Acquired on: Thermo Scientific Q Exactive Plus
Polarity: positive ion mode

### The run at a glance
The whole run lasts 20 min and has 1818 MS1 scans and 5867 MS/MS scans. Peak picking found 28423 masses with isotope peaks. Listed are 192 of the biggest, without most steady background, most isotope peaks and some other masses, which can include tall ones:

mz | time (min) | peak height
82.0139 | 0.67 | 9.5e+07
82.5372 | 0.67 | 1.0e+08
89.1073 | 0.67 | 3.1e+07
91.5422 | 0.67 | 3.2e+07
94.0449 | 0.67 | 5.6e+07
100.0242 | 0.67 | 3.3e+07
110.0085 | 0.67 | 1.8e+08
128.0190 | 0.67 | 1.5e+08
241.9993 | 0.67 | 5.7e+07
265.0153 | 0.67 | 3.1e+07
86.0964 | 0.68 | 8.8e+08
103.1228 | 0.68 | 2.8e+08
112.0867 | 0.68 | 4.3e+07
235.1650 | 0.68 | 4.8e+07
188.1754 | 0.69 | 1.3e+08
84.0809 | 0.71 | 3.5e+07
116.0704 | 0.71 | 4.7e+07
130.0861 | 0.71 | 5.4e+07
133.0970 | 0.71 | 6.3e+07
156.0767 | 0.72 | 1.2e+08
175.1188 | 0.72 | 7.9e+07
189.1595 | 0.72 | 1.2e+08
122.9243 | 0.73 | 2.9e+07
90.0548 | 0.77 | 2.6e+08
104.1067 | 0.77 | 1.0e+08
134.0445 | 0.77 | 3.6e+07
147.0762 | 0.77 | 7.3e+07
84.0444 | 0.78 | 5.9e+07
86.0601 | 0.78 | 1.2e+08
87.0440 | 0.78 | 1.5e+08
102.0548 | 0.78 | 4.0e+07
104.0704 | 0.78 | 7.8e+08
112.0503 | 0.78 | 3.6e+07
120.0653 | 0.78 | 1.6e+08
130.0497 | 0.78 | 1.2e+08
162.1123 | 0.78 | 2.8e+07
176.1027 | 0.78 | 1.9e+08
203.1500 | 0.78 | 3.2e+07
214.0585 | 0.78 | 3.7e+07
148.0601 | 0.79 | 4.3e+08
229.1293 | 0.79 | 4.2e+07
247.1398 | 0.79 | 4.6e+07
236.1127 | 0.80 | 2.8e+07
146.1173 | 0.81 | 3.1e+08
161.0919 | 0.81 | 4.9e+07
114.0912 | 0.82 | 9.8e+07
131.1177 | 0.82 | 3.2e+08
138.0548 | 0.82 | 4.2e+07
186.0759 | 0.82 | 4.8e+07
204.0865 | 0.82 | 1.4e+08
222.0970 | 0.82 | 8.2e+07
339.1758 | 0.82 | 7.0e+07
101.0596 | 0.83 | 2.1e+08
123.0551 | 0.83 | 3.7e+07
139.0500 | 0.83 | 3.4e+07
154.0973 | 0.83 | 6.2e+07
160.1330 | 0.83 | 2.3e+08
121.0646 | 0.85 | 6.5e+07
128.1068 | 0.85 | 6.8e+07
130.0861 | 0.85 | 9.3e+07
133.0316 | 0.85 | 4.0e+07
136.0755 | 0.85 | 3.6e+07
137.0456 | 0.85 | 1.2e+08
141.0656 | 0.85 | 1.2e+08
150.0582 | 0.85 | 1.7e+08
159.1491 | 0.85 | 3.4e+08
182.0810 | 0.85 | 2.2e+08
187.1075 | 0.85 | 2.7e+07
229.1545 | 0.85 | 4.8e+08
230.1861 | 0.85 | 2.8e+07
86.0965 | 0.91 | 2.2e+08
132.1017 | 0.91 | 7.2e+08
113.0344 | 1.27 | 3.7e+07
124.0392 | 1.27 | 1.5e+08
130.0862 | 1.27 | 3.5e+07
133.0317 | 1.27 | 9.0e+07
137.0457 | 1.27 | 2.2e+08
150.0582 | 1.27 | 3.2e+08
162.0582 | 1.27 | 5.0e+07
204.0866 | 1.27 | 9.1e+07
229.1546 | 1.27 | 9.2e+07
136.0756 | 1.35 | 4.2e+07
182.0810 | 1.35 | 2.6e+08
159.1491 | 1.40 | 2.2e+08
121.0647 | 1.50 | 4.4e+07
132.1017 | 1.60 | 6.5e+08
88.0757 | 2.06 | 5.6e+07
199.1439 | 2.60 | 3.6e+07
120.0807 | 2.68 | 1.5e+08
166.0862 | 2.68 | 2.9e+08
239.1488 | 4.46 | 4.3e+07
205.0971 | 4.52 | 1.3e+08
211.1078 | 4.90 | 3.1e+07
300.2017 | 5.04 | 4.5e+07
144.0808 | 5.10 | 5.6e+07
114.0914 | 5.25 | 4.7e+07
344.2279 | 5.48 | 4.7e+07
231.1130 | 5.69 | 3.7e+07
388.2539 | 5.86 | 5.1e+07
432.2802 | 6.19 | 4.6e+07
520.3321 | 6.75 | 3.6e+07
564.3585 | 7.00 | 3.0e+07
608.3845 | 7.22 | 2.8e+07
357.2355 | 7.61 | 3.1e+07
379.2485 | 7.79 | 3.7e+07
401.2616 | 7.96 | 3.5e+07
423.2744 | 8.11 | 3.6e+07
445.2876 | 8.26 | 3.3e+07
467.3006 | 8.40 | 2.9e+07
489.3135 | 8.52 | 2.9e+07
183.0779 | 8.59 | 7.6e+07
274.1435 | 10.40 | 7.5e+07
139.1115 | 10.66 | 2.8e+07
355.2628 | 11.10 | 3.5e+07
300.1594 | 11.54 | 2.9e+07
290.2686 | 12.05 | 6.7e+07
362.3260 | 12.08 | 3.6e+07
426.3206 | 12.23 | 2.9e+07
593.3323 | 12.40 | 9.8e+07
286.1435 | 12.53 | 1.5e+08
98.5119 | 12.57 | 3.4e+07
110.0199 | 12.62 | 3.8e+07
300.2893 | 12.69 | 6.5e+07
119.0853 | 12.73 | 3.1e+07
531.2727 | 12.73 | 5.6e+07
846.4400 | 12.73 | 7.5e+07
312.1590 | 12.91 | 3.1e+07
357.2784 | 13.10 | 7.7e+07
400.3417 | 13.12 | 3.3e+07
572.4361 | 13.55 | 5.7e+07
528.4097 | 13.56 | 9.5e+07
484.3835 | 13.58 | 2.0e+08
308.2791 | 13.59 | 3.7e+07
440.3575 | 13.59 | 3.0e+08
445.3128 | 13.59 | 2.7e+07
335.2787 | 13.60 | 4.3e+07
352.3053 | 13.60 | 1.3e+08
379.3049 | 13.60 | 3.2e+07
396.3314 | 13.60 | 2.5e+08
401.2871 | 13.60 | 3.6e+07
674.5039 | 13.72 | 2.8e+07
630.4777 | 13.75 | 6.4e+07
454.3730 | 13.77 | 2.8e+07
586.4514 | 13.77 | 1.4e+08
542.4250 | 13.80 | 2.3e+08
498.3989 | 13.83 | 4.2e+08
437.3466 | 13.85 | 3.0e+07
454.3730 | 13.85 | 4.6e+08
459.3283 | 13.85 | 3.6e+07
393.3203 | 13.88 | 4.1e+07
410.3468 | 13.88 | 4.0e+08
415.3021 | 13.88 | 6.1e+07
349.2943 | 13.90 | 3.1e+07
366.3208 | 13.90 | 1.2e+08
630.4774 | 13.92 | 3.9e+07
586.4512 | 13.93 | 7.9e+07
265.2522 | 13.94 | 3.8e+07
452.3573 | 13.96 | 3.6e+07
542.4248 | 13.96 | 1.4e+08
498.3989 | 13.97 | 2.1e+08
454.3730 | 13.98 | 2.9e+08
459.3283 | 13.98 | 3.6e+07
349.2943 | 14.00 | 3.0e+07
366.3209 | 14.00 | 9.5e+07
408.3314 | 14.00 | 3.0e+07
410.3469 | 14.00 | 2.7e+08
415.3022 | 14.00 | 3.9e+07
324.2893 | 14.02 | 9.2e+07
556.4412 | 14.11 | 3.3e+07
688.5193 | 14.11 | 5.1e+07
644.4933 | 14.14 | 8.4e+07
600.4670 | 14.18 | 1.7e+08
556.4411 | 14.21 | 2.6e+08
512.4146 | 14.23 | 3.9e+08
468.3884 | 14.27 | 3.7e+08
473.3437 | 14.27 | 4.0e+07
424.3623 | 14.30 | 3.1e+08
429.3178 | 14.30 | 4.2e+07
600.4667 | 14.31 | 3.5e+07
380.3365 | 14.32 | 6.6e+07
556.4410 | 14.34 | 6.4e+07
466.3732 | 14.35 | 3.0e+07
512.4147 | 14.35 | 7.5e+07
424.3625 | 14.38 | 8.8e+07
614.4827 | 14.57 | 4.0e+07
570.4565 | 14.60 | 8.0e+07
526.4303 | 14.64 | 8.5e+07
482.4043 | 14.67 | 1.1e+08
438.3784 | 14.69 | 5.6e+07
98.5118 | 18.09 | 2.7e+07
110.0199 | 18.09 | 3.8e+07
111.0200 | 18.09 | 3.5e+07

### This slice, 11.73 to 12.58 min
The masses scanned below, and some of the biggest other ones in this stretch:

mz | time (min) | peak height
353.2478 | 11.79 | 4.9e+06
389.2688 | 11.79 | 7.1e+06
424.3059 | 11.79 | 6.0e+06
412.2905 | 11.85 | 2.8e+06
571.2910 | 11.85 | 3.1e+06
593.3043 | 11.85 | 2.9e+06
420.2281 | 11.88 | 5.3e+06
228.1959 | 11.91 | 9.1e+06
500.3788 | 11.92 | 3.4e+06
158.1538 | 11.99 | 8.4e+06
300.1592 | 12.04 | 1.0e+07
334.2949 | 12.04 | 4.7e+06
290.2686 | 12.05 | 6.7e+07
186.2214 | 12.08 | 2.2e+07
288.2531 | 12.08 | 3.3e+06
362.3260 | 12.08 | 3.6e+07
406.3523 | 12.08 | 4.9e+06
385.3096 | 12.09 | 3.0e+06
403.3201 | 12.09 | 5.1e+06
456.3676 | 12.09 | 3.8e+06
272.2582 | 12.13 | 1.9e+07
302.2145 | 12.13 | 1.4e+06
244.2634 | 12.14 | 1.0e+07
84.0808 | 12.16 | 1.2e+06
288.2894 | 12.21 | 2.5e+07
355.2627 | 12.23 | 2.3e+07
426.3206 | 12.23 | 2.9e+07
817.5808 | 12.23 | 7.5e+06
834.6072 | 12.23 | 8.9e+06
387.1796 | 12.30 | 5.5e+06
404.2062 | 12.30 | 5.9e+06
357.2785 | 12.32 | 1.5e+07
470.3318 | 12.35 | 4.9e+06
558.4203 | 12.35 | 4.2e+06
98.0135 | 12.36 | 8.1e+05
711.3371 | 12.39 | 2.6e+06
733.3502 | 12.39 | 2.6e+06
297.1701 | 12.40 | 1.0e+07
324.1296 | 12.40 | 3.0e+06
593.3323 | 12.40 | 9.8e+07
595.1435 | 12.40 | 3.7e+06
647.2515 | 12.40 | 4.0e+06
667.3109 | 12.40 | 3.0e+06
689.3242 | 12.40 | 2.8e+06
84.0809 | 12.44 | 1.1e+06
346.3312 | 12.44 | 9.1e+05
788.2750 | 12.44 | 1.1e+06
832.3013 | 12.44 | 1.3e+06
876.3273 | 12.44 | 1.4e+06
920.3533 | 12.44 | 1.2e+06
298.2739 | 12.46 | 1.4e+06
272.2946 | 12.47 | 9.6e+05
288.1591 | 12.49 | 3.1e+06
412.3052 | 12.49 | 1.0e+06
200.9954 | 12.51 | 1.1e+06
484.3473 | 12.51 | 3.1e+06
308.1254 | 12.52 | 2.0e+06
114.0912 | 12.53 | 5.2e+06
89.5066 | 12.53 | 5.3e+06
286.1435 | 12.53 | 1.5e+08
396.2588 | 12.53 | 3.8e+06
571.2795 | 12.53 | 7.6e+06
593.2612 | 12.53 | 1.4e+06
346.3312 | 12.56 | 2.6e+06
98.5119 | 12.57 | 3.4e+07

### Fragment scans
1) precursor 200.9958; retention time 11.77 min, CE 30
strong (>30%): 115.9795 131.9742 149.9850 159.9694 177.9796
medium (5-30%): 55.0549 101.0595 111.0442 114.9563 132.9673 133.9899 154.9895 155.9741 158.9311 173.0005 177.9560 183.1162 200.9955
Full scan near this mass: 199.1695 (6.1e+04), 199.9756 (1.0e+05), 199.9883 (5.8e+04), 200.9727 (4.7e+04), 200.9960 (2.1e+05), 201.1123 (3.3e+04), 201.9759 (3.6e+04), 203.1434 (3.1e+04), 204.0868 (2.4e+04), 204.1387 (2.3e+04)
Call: Likely inorganic or metal-containing ion.

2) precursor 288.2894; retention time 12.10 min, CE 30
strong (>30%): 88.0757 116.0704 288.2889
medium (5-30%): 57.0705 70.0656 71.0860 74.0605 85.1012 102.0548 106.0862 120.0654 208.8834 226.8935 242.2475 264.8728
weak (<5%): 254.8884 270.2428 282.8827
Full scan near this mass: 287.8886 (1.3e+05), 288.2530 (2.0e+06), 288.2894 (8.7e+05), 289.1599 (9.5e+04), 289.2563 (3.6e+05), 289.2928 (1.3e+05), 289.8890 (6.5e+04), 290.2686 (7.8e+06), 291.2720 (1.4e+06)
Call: Composition C17H38NO2+; not identified further. The spectrum may be mixed.
Annotated peaks:
- 288.2889: C17H38NO2+ (precursor)
- 242.2475: C15H32NO+ loss of C2H6O
- 85.1012: C6H13+
- 71.0860: C5H11+
- 57.0705: C4H9+

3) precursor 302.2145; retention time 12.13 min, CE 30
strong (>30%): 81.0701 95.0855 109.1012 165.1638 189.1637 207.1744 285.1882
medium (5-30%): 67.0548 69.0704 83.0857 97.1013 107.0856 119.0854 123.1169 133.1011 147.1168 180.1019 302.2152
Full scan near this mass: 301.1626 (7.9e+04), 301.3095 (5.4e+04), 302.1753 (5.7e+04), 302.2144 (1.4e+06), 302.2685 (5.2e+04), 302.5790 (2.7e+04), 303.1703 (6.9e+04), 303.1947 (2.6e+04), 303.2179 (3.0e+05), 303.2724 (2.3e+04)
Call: Tentative composition C16H32NO2S+.
Annotated peaks:
- 302.2152: C16H32NO2S+ (precursor)
- 285.1882: C16H29O2S+ loss of NH3
- 207.1744: C14H23O+
- 189.1637: C14H21+
- 165.1638: C12H21+
- 147.1168: C11H15+
- 133.1011: C10H13+
- 123.1169: C9H15+
- 119.0854: C9H11+
- 109.1012: C8H13+
- 107.0856: C8H11+
- 97.1013: C7H13+
- 95.0855: C7H11+
- 83.0857: C6H11+
- 81.0701: C6H9+
- 69.0704: C5H9+
- 67.0548: C5H7+

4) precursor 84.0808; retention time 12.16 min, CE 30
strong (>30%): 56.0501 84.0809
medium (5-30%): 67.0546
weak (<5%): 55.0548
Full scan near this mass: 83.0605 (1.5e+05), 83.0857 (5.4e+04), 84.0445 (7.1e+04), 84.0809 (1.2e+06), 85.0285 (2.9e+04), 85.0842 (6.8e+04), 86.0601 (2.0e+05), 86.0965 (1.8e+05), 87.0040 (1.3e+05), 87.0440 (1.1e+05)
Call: Composition C5H10N+; not identified further.
Structure candidates, most likely first:
- Prolinol, OCC1CCCN1 as [M+H-H2O]+ 0.11
- piperidin-3-ol, OC1CCCNC1 as [M+H-H2O]+ 0.10
- Tetrahydropyridine, C1=CNCCC1 as [M+H]+ 0.05
- other 0.74
Annotated peaks:
- 84.0809: C5H10N+ (precursor)
- 67.0546: C5H7+ loss of NH3
- 56.0501: C3H6N+ loss of C2H4
- 55.0548: C4H7+ loss of CH3N

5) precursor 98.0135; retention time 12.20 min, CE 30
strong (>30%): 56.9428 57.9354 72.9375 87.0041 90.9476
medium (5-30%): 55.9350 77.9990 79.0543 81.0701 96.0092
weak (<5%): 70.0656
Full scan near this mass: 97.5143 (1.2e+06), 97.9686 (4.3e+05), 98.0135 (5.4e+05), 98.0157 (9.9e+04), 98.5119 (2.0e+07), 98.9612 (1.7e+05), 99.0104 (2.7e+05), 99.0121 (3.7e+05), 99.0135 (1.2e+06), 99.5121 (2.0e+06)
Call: No confident match or formula. The spectrum may be mixed.

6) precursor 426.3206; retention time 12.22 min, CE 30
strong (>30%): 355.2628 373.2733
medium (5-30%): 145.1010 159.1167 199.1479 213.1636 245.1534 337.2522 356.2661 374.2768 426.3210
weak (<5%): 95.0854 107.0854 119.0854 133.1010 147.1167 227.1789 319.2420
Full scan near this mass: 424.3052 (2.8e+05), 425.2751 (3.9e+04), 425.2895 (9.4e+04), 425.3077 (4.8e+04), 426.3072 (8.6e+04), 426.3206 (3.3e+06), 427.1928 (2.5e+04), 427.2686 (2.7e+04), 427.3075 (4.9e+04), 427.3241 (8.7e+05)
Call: Putatively cholic acid (C24H40O5, [M+NH4]+): CC(CCC(=O)O)C1CCC2C3C(O)CC4CC(O)CCC4(C)C3CC(O)C12C. Compound class: Lipids and lipid-like molecules / Steroids and steroid derivatives.
Annotated peaks:
- 426.3210: C24H44NO5+ (precursor)
- 373.2733: C24H37O3+ loss of 2 H2O + NH3
- 355.2628: C24H35O2+
- 337.2522: C24H33O+
- 227.1789: C17H23+
- 213.1636: C16H21+
- 199.1479: C15H19+
- 159.1167: C12H15+
- 147.1167: C11H15+
- 145.1010: C11H13+
- 133.1010: C10H13+
- 119.0854: C9H11+
- 107.0854: C8H11+
- 95.0854: C7H11+

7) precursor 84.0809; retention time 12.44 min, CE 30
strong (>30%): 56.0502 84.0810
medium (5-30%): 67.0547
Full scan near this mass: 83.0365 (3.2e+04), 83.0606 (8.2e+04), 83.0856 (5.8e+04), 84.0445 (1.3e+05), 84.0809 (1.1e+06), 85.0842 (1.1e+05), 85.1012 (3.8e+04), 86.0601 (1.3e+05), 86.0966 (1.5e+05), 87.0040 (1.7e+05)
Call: Composition C5H10N+; not identified further. May be an in-source fragment.
Annotated peaks:
- 84.0810: C5H10N+ (precursor)
- 67.0547: C5H7+ loss of NH3
- 56.0502: C3H6N+ loss of C2H4

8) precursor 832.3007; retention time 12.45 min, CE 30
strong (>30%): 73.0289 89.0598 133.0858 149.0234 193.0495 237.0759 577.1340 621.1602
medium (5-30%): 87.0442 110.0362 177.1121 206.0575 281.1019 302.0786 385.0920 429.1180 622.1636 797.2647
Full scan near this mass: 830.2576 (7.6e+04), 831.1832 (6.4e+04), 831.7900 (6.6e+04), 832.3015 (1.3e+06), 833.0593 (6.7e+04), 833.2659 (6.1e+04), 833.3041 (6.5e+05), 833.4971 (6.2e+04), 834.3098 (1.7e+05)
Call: Tentative composition C40H50NO18+.
Structure candidates for C40H46O18 [M+NH4]+, most likely first:
- O=C(OCCOCCO)c1ccc(C(=O)OCCOCCOC(=O)c2ccc(C(=O)OCCOCCOC(=O)c3ccc(C(=O)OCCOCCO)cc3)cc2)cc1 0.14
- O=C(OCCOCCOCCO)c1ccc(C(=O)OCCOC(=O)c2ccc(C(=O)OCCOC(=O)c3ccc(C(=O)OCCOCCOCCO)cc3)cc2)cc1 (in silico) 0.03
- other 0.83
Annotated peaks:
- 797.2647: C40H45O17+ loss of H2O + NH3
- 429.1180: C22H21O9+
- 385.0920: C20H17O8+
- 302.0786: C16H14O6+•
- 281.1019: C14H17O6+
- 237.0759: C12H13O5+
- 206.0575: C11H10O4+•
- 193.0495: C10H9O4+
- 177.1121: C8H17O4+
- 149.0234: C8H5O3+
- 133.0858: C6H13O3+
- 110.0362: C6H6O2+•
- 89.0598: C4H9O2+
- 87.0442: C4H7O2+
- 73.0289: C3H5O2+

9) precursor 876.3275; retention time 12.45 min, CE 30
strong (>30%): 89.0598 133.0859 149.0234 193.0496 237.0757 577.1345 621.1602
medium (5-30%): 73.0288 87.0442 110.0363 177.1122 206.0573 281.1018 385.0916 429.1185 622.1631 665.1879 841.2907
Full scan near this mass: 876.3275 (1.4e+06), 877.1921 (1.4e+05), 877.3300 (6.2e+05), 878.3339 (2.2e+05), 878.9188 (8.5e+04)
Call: C42H54NO19+; most likely C42H50O19 as [M+NH4]+. No structure assigned.
Structure candidates for C42H50O19 [M+NH4]+, most likely first:
- O=C(OCCOCCO)c1ccc(C(=O)OCCOCCOC(=O)c2ccc(C(=O)OCCOCCOC(=O)c3ccc(C(=O)OCCOCCOCCO)cc3)cc2)cc1 (in silico) 0.17
- other 0.83
Annotated peaks:
- 841.2907: C42H49O18+ loss of H2O + NH3
- 429.1185: C22H21O9+
- 385.0916: C20H17O8+
- 281.1018: C14H17O6+
- 237.0757: C12H13O5+
- 206.0573: C11H10O4+•
- 193.0496: C10H9O4+
- 177.1122: C8H17O4+
- 149.0234: C8H5O3+
- 133.0859: C6H13O3+
- 110.0363: C6H6O2+•
- 89.0598: C4H9O2+
- 87.0442: C4H7O2+
- 73.0288: C3H5O2+

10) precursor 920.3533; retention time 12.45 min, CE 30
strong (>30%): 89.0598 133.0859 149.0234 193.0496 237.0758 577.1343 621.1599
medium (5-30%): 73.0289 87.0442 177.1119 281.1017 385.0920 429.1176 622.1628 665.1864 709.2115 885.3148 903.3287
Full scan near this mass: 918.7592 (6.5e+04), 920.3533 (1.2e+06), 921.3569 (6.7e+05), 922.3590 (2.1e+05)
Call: Tentative composition C44H58NO20+.
Annotated peaks:
- 903.3287: C44H55O20+ loss of NH3
- 885.3148: C44H53O19+ loss of H2O + NH3
- 429.1176: C22H21O9+
- 385.0920: C20H17O8+
- 281.1017: C14H17O6+
- 237.0758: C12H13O5+
- 193.0496: C10H9O4+
- 177.1119: C8H17O4+
- 149.0234: C8H5O3+
- 133.0859: C6H13O3+
- 89.0598: C4H9O2+
- 87.0442: C4H7O2+
- 73.0289: C3H5O2+

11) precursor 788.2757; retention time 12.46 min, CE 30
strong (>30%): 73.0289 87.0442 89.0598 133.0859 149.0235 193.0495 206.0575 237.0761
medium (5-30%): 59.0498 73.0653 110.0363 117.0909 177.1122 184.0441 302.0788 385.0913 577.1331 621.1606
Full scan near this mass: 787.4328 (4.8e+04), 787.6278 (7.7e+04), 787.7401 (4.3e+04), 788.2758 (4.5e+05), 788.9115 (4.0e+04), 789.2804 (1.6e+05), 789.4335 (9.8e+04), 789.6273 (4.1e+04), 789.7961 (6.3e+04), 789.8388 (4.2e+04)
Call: C38H46NO17+; most likely C38H42O17 as [M+NH4]+. No structure assigned.
Annotated peaks:
- 385.0913: C20H17O8+
- 302.0788: C16H14O6+•
- 237.0761: C12H13O5+
- 206.0575: C11H10O4+•
- 193.0495: C10H9O4+
- 177.1122: C8H17O4+
- 149.0235: C8H5O3+
- 133.0859: C6H13O3+
- 117.0909: C6H13O2+
- 110.0363: C6H6O2+•
- 89.0598: C4H9O2+
- 87.0442: C4H7O2+
- 73.0653: C4H9O+
- 73.0289: C3H5O2+
- 59.0498: C3H7O+

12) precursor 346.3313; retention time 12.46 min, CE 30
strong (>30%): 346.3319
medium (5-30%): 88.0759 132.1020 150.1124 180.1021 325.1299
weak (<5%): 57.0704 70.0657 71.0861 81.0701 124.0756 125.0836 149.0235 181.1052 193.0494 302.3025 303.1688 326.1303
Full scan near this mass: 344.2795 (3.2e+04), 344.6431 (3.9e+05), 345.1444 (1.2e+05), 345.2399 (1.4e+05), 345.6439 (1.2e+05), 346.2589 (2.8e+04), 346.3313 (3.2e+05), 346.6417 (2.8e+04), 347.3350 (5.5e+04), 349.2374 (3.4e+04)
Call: Tentative composition C20H44NO3+.
Structure candidates for C20H43NO3 [M+H]+, most likely first:
- 2-[2-hydroxyethyl(2-tetradecoxyethyl)amino]ethanol, CCCCCCCCCCCCCCOCCN(CCO)CCO 0.04
- 2-[2-(2-hydroxyethoxy)ethyl-tetradecylamino]ethanol, CCCCCCCCCCCCCCN(CCO)CCOCCO 0.03
- 2-[2-hydroxyethyl(2-tetradecan-2-yloxyethyl)amino]ethanol, CCCCCCCCCCCCC(C)OCCN(CCO)CCO 0.03
- other 0.90
Annotated peaks:
- 346.3319: C20H44NO3+ (precursor)
- 150.1124: C6H16NO3+
- 132.1020: C6H14NO2+
- 88.0759: C4H10NO+
- 81.0701: C6H9+
- 71.0861: C5H11+
- 70.0657: C4H8N+
- 57.0704: C4H9+

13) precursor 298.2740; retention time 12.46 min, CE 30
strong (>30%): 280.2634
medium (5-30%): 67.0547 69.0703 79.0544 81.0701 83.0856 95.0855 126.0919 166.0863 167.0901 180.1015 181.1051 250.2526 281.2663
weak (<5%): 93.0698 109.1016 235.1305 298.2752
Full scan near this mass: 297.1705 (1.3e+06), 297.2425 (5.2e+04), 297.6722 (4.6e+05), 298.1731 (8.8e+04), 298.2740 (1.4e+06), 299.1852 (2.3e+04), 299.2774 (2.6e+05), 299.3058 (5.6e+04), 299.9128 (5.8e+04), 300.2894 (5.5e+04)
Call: C18H36NO2+; most likely C18H35NO2 as [M+H]+. No structure assigned.
Annotated peaks:
- 298.2752: C18H36NO2+ (precursor)
- 280.2634: C18H34NO+ loss of H2O
- 250.2526: C17H32N+ loss of CH4O2
- 126.0919: C7H12NO+
- 109.1016: C8H13+
- 95.0855: C7H11+
- 93.0698: C7H9+
- 83.0856: C6H11+
- 81.0701: C6H9+
- 79.0544: C6H7+
- 69.0703: C5H9+
- 67.0547: C5H7+

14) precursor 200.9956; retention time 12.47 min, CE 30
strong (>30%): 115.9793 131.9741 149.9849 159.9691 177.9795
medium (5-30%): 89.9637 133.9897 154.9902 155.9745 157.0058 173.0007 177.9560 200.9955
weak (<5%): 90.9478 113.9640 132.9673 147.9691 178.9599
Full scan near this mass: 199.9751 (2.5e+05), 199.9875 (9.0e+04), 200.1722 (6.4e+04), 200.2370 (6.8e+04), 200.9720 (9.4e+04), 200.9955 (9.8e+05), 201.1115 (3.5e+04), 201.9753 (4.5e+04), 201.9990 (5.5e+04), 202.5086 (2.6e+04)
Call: Likely inorganic or metal-containing ion.

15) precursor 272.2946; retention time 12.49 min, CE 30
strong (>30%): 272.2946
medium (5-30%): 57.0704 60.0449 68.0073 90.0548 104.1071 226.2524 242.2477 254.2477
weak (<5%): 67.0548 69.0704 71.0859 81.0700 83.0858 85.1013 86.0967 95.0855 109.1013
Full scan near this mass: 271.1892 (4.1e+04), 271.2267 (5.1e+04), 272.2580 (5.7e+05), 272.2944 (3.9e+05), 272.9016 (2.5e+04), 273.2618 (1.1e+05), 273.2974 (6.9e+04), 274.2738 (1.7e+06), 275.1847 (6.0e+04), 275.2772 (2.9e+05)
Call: Tentative composition C17H38NO+. The spectrum may be mixed.
Annotated peaks:
- 272.2946: C17H38NO+ (precursor)
- 242.2477: C15H32NO+ loss of C2H6
- 226.2524: C15H32N+ loss of C2H6O
- 109.1013: C8H13+
- 104.1071: C5H14NO+
- 95.0855: C7H11+
- 86.0967: C5H12N+
- 85.1013: C6H13+
- 83.0858: C6H11+
- 81.0700: C6H9+
- 71.0859: C5H11+
- 69.0704: C5H9+
- 67.0548: C5H7+
- 60.0449: C2H6NO+
- 57.0704: C4H9+

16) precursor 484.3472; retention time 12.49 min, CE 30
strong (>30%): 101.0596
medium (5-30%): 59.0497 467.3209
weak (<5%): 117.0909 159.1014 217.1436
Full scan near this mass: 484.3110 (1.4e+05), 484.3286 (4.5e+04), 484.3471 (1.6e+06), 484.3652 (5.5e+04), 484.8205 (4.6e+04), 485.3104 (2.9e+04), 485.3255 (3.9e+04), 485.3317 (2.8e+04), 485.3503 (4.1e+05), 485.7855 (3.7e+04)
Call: C23H50NO9+; most likely C23H46O9 as [M+NH4]+. No structure assigned.
Structure candidates for C23H46O9 [M+NH4]+, most likely first:
- CC(=O)OC(C)COC(C)COC(C)COC(C)COC(C)COC(C)COC(C)CO (in silico) 0.10
- CC(=O)OCC(C)OCC(C)OCC(C)OCC(C)OCC(C)OCC(C)OCC(C)O (in silico) 0.09
- other 0.81
Annotated peaks:
- 467.3209: C23H47O9+ loss of NH3
- 101.0596: C5H9O2+
- 59.0497: C3H7O+

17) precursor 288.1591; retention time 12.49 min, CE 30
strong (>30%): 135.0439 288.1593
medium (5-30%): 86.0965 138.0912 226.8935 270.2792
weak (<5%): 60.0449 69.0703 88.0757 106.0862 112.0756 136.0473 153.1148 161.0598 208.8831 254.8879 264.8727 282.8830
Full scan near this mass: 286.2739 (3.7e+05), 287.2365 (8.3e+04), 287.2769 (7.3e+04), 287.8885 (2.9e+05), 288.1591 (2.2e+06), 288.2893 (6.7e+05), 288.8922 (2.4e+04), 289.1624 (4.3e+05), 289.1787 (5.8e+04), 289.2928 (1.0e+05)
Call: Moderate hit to Piperanine, O=C(C=CCCc1ccc2c(c1)OCO2)N1CCCCC1; C17H21NO3 as [M+H]+. The formula is firmer than the structure. (Benzodioxoles).
Annotated peaks:
- 288.1593: C17H22NO3+ (precursor)
- 161.0598: C10H9O2+
- 138.0912: C8H12NO+
- 135.0439: C8H7O2+
- 112.0756: C6H10NO+
- 86.0965: C5H12N+
- 69.0703: C5H9+

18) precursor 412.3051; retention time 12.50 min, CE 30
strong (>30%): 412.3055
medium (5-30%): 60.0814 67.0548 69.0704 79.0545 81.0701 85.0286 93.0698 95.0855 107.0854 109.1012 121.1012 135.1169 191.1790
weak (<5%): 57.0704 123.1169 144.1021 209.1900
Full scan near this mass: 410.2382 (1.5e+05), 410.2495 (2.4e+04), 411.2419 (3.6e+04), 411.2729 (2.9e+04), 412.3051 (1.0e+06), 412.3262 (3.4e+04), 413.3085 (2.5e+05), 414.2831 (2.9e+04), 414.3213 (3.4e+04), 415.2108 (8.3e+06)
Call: CAR 16:2;O, C23H41NO5, [M+H]+; acylcarnitine by its class-specific fragments.
Annotated peaks:
- 412.3055: C23H42NO5+ (precursor)
- 209.1900: C14H25O+
- 191.1790: C14H23+
- 144.1021: C7H14NO2+
- 135.1169: C10H15+
- 123.1169: C9H15+
- 121.1012: C9H13+
- 109.1012: C8H13+
- 107.0854: C8H11+
- 95.0855: C7H11+
- 93.0698: C7H9+
- 85.0286: C4H5O2+
- 81.0701: C6H9+
- 79.0545: C6H7+
- 69.0704: C5H9+
- 67.0548: C5H7+
- 60.0814: C3H10N+
- 57.0704: C4H9+

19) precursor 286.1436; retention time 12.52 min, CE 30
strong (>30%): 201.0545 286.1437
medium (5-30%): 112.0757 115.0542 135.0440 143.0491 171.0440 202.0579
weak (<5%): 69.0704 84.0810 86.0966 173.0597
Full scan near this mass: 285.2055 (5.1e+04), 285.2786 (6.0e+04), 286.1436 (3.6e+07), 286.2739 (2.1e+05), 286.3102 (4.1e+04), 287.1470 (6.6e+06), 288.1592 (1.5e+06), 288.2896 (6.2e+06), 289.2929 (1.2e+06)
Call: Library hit: Piperine; C17H19NO3; [M+H]+; O=C(C=CC=Cc1ccc2c(c1)OCO2)N1CCCCC1. Class: Alkaloids and derivatives.
Annotated peaks:
- 286.1437: C17H20NO3+ (precursor)
- 201.0545: C12H9O3+ (piece *C(=O)C=CC=Cc1ccc2c(c1)OCO2)
- 173.0597: C11H9O2+ (piece *C=CC=Cc1ccc2c(c1)OCO2)
- 171.0440: C11H7O2+
- 143.0491: C10H7O+
- 135.0440: C8H7O2+
- 115.0542: C9H7+
- 112.0757: C6H10NO+ (piece *C(=O)N1CCCCC1)
- 86.0966: C5H12N+ (piece *N1CCCCC1)
- 84.0810: C5H10N+ tetrahydropyridinium (piperidine type)
- 69.0704: C5H9+

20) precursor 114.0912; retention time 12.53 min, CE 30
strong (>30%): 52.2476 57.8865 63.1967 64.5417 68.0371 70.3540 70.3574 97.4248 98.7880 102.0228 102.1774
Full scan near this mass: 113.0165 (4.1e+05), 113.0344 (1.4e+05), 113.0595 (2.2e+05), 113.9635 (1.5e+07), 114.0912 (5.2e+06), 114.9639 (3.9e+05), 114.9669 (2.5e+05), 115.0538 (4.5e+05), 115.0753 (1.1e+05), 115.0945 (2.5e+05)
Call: Tentative composition C6H12NO+. This scan alone may not settle the call. Some main peaks are unassigned, so the spectrum may be mixed. The spectrum may be mixed.

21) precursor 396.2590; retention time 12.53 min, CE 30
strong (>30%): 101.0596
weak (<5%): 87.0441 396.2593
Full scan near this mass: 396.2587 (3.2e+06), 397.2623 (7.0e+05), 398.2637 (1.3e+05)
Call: C18H38NO8+; most likely C18H34O8 as [M+NH4]+. No structure assigned.
Annotated peaks:
- 396.2593: C18H38NO8+ (precursor)
- 101.0596: C5H9O2+

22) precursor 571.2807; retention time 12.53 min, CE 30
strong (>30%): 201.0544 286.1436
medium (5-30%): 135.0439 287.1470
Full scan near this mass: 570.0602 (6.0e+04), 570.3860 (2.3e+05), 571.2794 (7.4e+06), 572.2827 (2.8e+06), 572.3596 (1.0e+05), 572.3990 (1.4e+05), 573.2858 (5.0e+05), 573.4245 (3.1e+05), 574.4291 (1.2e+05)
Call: Appears at about the same time as scan 19, and together they fit one molecule, C17H19NO3, as [M+H]+ there and [2M+H]+ here. The ion is then C34H39N2O6+.
Annotated peaks:
- 286.1436: C17H20NO3+
- 201.0544: C12H9O3+
- 135.0439: C8H7O2+

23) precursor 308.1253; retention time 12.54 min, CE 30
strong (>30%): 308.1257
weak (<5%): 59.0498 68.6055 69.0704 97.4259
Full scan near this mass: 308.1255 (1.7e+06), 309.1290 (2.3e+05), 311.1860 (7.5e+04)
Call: Elutes with scan 19, and the two masses fit one molecule, C17H19NO3, as [M+H]+ there and [M+Na]+ here. That would make the ion C17H19NNaO3+.

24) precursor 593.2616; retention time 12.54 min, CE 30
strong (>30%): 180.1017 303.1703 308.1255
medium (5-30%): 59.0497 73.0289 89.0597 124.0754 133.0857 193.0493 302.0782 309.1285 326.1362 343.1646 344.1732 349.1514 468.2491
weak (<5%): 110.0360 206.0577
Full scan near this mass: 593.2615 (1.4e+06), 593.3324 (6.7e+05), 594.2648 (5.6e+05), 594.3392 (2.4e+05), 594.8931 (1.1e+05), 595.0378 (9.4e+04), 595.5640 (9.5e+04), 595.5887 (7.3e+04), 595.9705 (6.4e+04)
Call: Appears at about the same time as scan 19, and the two masses fit one molecule, C17H19NO3, as [M+H]+ there and [2M+Na]+ here. The ion is then C34H38N2NaO6+.
Annotated peaks:
- 468.2491: C29H35NNaO3+
- 349.1514: C19H22N2NaO3+
- 343.1646: C19H23N2O4+
- 326.1362: C17H21NNaO4+
- 308.1255: C17H19NNaO3+
- 303.1703: C17H23N2O3+
- 302.0782: C17H13NNaO3+
- 206.0577: C12H9NNaO+
- 193.0493: C10H9O4+
- 180.1017: C10H14NO2+
- 124.0754: C7H10NO+
- 73.0289: C3H5O2+
- 59.0497: C3H7O+

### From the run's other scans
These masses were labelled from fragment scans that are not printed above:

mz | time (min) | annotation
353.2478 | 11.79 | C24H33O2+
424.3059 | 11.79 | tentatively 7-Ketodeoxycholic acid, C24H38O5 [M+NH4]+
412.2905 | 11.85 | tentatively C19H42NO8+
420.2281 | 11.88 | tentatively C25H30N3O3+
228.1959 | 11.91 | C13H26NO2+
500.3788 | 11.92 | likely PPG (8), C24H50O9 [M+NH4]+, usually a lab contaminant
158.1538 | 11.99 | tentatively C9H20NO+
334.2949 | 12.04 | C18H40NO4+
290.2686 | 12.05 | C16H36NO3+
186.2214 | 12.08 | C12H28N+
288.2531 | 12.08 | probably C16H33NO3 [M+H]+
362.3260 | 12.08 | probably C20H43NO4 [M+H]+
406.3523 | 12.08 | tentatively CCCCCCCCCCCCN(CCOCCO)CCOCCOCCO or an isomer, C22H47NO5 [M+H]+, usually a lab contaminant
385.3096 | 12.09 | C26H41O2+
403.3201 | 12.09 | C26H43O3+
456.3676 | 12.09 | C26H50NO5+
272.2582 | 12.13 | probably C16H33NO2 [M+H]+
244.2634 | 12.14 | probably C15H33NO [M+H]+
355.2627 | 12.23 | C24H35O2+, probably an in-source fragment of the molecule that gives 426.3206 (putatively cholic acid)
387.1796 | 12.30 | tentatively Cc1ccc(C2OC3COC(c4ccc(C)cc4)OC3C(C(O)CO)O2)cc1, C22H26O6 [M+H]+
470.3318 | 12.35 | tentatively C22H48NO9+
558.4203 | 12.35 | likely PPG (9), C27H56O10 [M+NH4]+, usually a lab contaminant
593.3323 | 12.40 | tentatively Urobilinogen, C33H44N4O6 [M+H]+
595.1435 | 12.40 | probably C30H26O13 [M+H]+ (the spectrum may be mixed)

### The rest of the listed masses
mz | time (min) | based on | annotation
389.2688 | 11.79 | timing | probably [M+H-H2O]+ of the molecule that gives 424.3059 (tentatively 7-Ketodeoxycholic acid)
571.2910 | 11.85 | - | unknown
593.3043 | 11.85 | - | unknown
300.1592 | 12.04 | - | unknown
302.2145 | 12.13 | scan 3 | tentatively C16H32NO2S+
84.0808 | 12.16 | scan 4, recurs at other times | C5H10N+ (perhaps background, or a peak's tail)
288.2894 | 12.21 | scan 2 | C17H38NO2+ (the spectrum may be mixed)
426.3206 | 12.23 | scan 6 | putatively cholic acid, C24H40O5 [M+NH4]+
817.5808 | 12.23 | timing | probably [2M+H]+ of the molecule that gives 426.3206 (putatively cholic acid)
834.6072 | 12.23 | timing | probably [2M+NH4]+ of the molecule that gives 426.3206 (putatively cholic acid)
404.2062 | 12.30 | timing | probably [M+NH4]+ of the molecule that gives 387.1796 (C22H26O6)
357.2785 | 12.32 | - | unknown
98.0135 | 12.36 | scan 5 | unknown
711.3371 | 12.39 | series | likely a PEG-type polymer or detergent, in a series with steps of C2H4O
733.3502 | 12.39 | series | likely a PEG-type polymer or detergent, in a series with steps of C2H4O
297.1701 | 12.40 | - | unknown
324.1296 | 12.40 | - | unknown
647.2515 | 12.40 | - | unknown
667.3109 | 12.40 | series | likely a PEG-type polymer or detergent, in a series with steps of C2H4O
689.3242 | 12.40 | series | likely a PEG-type polymer or detergent, in a series with steps of C2H4O
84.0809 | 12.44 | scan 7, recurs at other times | C5H10N+ (perhaps background, or a peak's tail)
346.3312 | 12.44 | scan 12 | tentatively C20H44NO3+
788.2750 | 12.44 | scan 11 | probably C38H42O17 [M+NH4]+
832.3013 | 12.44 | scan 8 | tentatively C40H50NO18+
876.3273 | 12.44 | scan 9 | probably C42H50O19 [M+NH4]+
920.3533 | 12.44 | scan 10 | tentatively C44H58NO20+
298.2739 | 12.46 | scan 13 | probably C18H35NO2 [M+H]+
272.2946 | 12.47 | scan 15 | tentatively C17H38NO+ (the spectrum may be mixed)
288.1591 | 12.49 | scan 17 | tentatively Piperanine or an isomer, C17H21NO3 [M+H]+
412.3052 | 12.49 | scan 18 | CAR 16:2;O, C23H41NO5 [M+H]+
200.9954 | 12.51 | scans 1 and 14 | probably an inorganic or metal-containing ion
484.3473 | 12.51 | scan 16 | probably C23H46O9 [M+NH4]+
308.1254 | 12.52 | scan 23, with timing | probably [M+Na]+ of the molecule that gives 286.1435 (putatively Piperine)
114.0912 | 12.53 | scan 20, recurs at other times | tentatively C6H12NO+ (the spectrum may be mixed) (perhaps background, or a peak's tail)
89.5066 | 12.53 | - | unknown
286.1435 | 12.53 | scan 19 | putatively Piperine, C17H19NO3 [M+H]+
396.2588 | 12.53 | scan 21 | probably C18H34O8 [M+NH4]+
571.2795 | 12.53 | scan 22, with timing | probably [2M+H]+ of the molecule that gives 286.1435 (putatively Piperine)
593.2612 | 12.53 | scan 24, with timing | probably [2M+Na]+ of the molecule that gives 286.1435 (putatively Piperine)
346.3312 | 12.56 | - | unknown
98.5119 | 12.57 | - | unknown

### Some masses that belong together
- At 11.79 min, 2 masses probably come from one molecule, tentatively 7-Ketodeoxycholic acid (C24H38O5): 424.3059 [M+NH4]+ and 389.2688 [M+H-H2O]+.
- At 12.23 min, 4 masses probably come from one molecule, putatively cholic acid (C24H40O5): 426.3206 [M+NH4]+, 817.5808 [2M+H]+, 834.6072 [2M+NH4]+ and 355.2627 fragment.
- At 12.30 min, 2 masses probably come from one molecule, tentatively Cc1ccc(C2OC3COC(c4ccc(C)cc4)OC3C(C(O)CO)O2)cc1 (C22H26O6): 387.1796 [M+H]+ and 404.2062 [M+NH4]+.
- At 12.53 min, 4 masses probably come from one molecule, putatively Piperine (C17H19NO3): 286.1435 [M+H]+, 308.1254 [M+Na]+, 571.2795 [2M+H]+ and 593.2612 [2M+Na]+.